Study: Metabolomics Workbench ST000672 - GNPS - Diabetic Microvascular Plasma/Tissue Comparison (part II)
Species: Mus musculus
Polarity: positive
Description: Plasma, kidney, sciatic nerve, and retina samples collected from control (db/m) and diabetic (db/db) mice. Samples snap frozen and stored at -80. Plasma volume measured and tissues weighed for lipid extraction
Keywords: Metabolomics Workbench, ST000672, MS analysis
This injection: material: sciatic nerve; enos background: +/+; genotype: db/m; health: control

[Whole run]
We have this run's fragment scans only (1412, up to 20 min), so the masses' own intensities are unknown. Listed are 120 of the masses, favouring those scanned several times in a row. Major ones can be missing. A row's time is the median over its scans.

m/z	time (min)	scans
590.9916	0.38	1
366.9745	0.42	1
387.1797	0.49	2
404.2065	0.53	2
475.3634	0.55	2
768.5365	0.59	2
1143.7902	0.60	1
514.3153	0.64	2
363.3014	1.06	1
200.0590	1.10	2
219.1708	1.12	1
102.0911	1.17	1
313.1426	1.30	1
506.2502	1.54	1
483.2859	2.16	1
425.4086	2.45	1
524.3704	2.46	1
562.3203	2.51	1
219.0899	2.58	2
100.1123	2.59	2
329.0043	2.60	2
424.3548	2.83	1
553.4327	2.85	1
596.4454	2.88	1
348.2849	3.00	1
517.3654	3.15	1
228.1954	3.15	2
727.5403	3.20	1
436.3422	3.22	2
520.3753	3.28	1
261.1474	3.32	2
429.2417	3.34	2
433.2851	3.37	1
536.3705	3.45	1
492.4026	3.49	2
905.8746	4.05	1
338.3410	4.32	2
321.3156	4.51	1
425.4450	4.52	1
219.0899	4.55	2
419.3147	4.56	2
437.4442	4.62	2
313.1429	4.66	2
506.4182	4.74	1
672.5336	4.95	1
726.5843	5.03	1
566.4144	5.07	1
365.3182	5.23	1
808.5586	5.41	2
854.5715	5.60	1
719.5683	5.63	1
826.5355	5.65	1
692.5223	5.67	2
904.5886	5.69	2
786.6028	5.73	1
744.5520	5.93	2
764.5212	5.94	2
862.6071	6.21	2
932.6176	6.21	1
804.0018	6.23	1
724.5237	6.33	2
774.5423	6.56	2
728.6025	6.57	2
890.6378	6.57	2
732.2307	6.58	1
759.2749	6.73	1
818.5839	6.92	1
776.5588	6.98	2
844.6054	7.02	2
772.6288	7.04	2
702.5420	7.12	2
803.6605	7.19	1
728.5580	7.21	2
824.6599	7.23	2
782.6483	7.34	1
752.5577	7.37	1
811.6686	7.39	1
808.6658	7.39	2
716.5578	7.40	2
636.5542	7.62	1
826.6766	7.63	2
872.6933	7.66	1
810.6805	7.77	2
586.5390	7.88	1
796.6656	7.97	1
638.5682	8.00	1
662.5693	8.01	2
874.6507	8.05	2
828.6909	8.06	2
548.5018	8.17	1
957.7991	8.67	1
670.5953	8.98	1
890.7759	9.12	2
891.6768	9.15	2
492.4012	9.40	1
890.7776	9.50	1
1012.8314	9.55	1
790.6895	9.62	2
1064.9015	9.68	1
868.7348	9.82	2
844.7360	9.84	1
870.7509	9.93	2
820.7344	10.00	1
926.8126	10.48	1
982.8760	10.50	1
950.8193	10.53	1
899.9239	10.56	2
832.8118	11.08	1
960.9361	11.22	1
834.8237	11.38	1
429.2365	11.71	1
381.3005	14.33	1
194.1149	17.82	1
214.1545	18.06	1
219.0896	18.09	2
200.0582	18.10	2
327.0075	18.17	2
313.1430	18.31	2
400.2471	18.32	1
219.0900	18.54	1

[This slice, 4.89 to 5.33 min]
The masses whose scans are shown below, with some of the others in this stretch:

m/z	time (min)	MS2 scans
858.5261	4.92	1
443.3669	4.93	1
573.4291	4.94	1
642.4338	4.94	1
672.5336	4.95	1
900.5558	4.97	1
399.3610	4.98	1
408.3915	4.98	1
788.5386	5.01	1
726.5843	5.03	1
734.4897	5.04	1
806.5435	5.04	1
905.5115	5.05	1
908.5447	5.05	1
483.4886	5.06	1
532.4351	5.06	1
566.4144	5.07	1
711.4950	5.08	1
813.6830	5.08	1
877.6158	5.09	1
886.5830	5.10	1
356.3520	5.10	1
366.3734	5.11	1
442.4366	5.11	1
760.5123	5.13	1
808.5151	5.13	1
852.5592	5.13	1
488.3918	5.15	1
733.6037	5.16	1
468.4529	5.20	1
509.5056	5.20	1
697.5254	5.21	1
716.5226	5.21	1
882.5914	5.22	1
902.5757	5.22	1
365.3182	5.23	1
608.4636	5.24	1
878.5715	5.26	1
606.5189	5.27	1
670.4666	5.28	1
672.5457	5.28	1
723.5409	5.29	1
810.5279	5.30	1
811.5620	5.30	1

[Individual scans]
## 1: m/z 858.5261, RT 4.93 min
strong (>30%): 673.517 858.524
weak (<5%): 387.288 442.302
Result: Best ion formula, uncertain: C48H77NO10P+.

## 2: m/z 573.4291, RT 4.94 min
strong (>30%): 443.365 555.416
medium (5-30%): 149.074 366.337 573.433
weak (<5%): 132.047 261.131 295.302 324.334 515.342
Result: Likely formula C31H60N2O5S ([M+H]+, ion C31H61N2O5S+). Class: Fatty Acyls.
Fragment ions: 149.074 C5H13N2OS+; 366.337 C23H44NO2+; 555.416 C31H59N2O4S+ (H2O lost); 573.433 precursor
Chance of each structure for C31H60N2O5S [M+H]+: 0.21 CCCCCCCCCCCCCCCCCCCC(=O)SCCNC(=O)CCNC(=O)C(O)C(C)(C)CO (in silico); 0.79 none of these

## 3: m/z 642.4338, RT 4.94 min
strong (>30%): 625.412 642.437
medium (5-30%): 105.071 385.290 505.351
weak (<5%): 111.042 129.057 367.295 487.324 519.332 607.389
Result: Best ion formula, uncertain: C38H60NO7+.
Fragment ions: 105.071 C8H9+; 505.351 C30H49O6+; 625.412 C38H57O7+ (NH3 lost); 642.437 precursor
Chance of each structure for C38H56O7 [M+NH4]+: 0.10 CCCCCCCCCCCCCCCC(=O)OCC(O)C1OC(c2ccc(C)cc2)OC2COC(c3ccc(C)cc3)OC21 (in silico); 0.90 none of these

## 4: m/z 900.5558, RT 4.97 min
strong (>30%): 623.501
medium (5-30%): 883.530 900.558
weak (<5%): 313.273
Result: Likely formula C47H79O13P ([M+NH4]+, ion C47H83NO13P+). Class: Glycerophospholipids.
Fragment ions: 883.530 C47H80O13P+ (NH3 lost); 900.558 precursor

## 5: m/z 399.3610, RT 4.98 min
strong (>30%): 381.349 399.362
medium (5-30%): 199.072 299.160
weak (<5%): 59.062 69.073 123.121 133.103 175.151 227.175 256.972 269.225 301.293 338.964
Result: The ion is C28H47O+. Class: Steroids and steroid derivatives.
Fragment ions: 133.103 C10H13+; 269.225 C20H29+; 381.349 C28H45+ (H2O lost); 399.362 precursor
Chance of each structure for C28H46O [M+H]+: 0.27 episterol, C=C(CCC(C)C1CCC2C3=CCC4CC(O)CCC4(C)C3CCC21C)C(C)C; 0.13 fecosterol, C=C(CCC(C)C1CCC2C3=C(CCC21C)C1(C)CCC(O)CC1CC3)C(C)C; 0.10 4alpha-methylzymosterol, CC(C)=CCCC(C)C1CCC2C3=C(CCC21C)C1(C)CCC(O)C(C)C1CC3; 0.08 CC(CCCC(C)(C)C)C1CCC2C3=CC=C4CC(O)CCC4(C)C3CCC21C; 0.06 ergosta-5,7-dien-3betabeta-ol, CC(C)C(C)CCC(C)C1CCC2C3=CC=C4CC(O)CCC4(C)C3CCC21C; 0.36 none of these

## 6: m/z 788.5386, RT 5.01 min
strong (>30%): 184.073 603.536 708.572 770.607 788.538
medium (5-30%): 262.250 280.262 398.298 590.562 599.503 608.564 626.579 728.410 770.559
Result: PS 36:2, C42H78NO10P, [M+H]+; phosphatidylserine by its class-specific fragments.
Fragment ions: 599.503 C39H67O4+; 603.536 C39H71O4+; 608.564 C38H74NO4+; 788.538 precursor

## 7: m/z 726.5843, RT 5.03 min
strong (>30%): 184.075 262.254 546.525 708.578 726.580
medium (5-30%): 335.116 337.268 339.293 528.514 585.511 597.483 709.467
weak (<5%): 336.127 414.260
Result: Mass differences fit H2O to 708.578, C6H12O6 to 546.525. Formula: undetermined. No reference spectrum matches. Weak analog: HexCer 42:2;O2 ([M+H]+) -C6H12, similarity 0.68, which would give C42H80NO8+.

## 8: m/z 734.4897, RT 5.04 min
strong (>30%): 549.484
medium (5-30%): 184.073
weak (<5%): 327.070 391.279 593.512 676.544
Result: Likely formula C38H72NO10P ([M+H]+, ion C38H73NO10P+). Class: Glycerophospholipids.
Fragment ions: 184.073 C5H15NO4P+; 593.512 C37H69O5+

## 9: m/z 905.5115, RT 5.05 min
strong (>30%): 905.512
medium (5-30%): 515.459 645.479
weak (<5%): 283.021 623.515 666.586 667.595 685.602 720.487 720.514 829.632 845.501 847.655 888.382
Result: Comes out with scan 4, and the two masses fit one molecule, C47H79O13P, as [M+NH4]+ there and [M+Na]+ here. Likely the lipid PI 38:6 (C47H79O13P, [M+Na]+).

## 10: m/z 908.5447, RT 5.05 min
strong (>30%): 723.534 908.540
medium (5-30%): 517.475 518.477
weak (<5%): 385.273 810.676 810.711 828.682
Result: phosphatidylserine; PS 46:12; C52H78NO10P; [M+H]+.
Fragment ions: 518.477 C30H64NO5+; 908.540 precursor

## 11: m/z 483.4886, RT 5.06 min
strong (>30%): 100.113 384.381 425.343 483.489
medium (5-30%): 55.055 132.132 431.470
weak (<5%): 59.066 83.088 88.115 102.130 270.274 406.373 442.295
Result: By mass alone: 100.113 C6H14N+, 55.055 C4H7+. Formula: undetermined. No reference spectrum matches.

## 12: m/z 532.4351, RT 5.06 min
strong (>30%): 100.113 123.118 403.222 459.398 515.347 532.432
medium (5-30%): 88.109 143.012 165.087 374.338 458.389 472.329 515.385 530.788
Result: By mass alone: 123.118 C9H15+, 100.113 C6H14N+. Formula: undetermined. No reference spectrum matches.

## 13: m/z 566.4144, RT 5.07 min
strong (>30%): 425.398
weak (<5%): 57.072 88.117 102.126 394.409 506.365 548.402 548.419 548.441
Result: Lipid: LPE 24:0 (C29H60NO7P, [M+H]+).
Fragment ions: 425.398 C27H53O3+

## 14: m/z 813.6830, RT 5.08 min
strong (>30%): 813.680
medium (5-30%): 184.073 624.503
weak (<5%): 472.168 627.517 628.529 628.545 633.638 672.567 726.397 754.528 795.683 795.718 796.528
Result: [M+H]+ of SM 42:2;O2, C47H93N2O6P (rule-based lipid annotation).
Fragment ions: 184.073 C5H15NO4P+; 624.503 C36H69N2O4P+•; 628.545 C37H75NO4P+; 633.638 C46H81+; 672.567 C39H79NO5P+; 813.680 precursor

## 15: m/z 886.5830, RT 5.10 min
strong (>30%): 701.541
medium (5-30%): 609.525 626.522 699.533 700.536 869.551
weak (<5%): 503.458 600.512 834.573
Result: Best ion formula, uncertain: C45H86NNaO12P+. This ion alone may not settle the call.
Fragment ions: 626.522 C35H74NNaO4P+; 869.551 C45H83NaO12P+ (NH3 lost)

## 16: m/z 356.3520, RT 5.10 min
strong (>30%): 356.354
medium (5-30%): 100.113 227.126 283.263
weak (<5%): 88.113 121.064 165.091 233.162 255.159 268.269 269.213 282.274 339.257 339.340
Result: The ion is C22H46NO2+. A better scan would help confirm this.
Fragment ions: 283.263 C18H35O2+ (C4H11N lost); 356.354 precursor

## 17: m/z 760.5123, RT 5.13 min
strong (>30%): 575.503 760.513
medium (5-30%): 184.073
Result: Best ion formula, uncertain: C40H75NO10P+. Class: Glycerophospholipids.
Fragment ions: 184.073 C5H15NO4P+; 575.503 C37H67O4+; 760.513 precursor

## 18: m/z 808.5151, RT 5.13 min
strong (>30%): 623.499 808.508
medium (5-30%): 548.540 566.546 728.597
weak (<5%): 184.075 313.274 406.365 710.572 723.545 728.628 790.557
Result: The ion is C44H75NO10P+. Class: Glycerophospholipids.
Fragment ions: 548.540 C36H70NO2+; 808.508 precursor

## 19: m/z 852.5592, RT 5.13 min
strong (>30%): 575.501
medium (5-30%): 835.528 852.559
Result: Likely formula C43H79O13P ([M+NH4]+, ion C43H83NO13P+). Class: Glycerophospholipids.
Fragment ions: 575.501 C37H67O4+; 835.528 C43H80O13P+ (NH3 lost); 852.559 precursor

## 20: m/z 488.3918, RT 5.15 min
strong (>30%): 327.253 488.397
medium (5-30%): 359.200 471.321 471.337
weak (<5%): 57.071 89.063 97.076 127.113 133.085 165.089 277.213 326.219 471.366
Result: Best ion formula, uncertain: C27H54NO6+.
Fragment ions: 127.113 C8H15O+; 327.253 C19H35O4+; 488.397 precursor

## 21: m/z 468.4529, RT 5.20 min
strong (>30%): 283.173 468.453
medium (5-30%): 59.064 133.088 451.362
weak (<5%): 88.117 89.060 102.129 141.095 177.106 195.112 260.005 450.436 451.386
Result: By mass alone: 102.129 C6H16N+, 89.060 C4H9O2+. Formula: undetermined. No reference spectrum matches.

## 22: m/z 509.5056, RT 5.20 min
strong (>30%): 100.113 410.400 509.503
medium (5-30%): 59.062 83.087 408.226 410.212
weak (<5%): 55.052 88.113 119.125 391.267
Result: By mass alone: 100.113 C6H14N+, 83.087 C6H11+. Tentative formulas, best first: C32H65N2O2+ 0.19. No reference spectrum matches.

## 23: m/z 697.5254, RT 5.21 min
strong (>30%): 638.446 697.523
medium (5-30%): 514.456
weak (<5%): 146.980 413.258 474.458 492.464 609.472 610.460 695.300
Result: The ion is C37H75N2NaO6P+.

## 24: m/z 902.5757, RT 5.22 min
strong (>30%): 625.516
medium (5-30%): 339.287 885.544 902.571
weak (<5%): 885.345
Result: Likely formula C47H81O13P ([M+NH4]+, ion C47H85NO13P+). Class: Glycerophospholipids.
Fragment ions: 885.544 C47H82O13P+ (NH3 lost); 902.571 precursor

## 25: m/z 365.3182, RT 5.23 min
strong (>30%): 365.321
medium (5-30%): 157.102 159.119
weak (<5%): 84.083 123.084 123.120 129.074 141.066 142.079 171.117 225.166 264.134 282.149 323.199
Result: Best ion formula, uncertain: C27H41+. A better scan would help confirm this.
Fragment ions: 142.079 C11H10+•; 157.102 C12H13+; 171.117 C13H15+; 225.166 C17H21+; 365.321 precursor

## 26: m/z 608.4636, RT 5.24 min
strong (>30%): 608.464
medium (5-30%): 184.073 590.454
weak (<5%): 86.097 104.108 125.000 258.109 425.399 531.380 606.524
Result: [M+H]+ of LPC 24:0, C32H66NO7P (rule-based lipid annotation).
Fragment ions: 104.108 C5H14NO+; 125.000 C2H6O4P+; 184.073 C5H15NO4P+; 258.109 C8H21NO6P+; 425.399 C27H53O3+; 531.380 C29H56O6P+; 590.454 C32H65NO6P+ (H2O lost); 608.464 precursor

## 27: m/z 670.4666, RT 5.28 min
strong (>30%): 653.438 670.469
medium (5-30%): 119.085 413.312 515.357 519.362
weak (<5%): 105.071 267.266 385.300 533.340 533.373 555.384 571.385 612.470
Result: Likely formula C40H60O7 ([M+NH4]+, ion C40H64NO7+).
Fragment ions: 119.085 C9H11+; 653.438 C40H61O7+ (NH3 lost); 670.469 precursor

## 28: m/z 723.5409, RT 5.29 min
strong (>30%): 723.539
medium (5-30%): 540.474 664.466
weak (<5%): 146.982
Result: Tentatively the lipid SM 34:2;O2 (C39H77N2O6P, [M+Na]+).
Fragment ions: 664.466 C36H68NNaO6P+ (C3H9N lost); 723.539 precursor

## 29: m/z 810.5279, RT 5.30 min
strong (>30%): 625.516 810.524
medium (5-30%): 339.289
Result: The ion is C44H77NO10P+.

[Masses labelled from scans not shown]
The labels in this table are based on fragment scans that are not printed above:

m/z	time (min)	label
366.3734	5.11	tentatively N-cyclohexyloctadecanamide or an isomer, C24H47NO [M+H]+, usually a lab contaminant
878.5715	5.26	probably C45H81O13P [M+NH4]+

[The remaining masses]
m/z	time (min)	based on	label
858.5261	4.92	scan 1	tentatively C48H77NO10P+
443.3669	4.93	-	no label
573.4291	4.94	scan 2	probably C31H60N2O5S [M+H]+
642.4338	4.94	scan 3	tentatively C38H60NO7+
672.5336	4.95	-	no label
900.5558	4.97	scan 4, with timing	probably [M+NH4]+ of the molecule that gives 905.5115 (likely PI 38:6)
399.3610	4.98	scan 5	C28H47O+
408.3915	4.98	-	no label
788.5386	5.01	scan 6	PS 36:2, C42H78NO10P [M+H]+
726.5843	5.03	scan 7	no label
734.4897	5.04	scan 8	probably C38H72NO10P [M+H]+
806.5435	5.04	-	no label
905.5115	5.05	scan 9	likely PI 38:6, C47H79O13P [M+Na]+
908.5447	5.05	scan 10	PS 46:12, C52H78NO10P [M+H]+
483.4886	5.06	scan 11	no label
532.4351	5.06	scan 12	no label
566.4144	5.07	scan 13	LPE 24:0, C29H60NO7P [M+H]+
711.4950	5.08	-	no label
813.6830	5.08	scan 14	SM 42:2;O2, C47H93N2O6P [M+H]+
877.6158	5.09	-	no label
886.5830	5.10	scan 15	tentatively C45H86NNaO12P+
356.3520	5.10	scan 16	probably C22H46NO2+
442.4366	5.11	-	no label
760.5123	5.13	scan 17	tentatively C40H75NO10P+
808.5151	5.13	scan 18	C44H75NO10P+
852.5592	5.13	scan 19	probably C43H79O13P [M+NH4]+
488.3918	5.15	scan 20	tentatively C27H54NO6+
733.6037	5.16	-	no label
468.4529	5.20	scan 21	no label
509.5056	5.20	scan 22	no label
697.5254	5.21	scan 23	probably C37H75N2NaO6P+
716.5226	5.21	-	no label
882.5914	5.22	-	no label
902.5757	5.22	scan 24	probably C47H81O13P [M+NH4]+
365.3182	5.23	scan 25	tentatively C27H41+
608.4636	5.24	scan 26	LPC 24:0, C32H66NO7P [M+H]+
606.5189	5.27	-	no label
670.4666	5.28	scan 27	probably C40H60O7 [M+NH4]+
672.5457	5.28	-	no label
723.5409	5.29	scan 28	tentatively SM 34:2;O2, C39H77N2O6P [M+Na]+
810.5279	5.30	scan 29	probably C44H77NO10P+
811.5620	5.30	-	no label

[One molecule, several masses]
- At 5.05 min, 2 masses probably come from one molecule, likely PI 38:6 (C47H79O13P): 905.5115 [M+Na]+ and 900.5558 [M+NH4]+.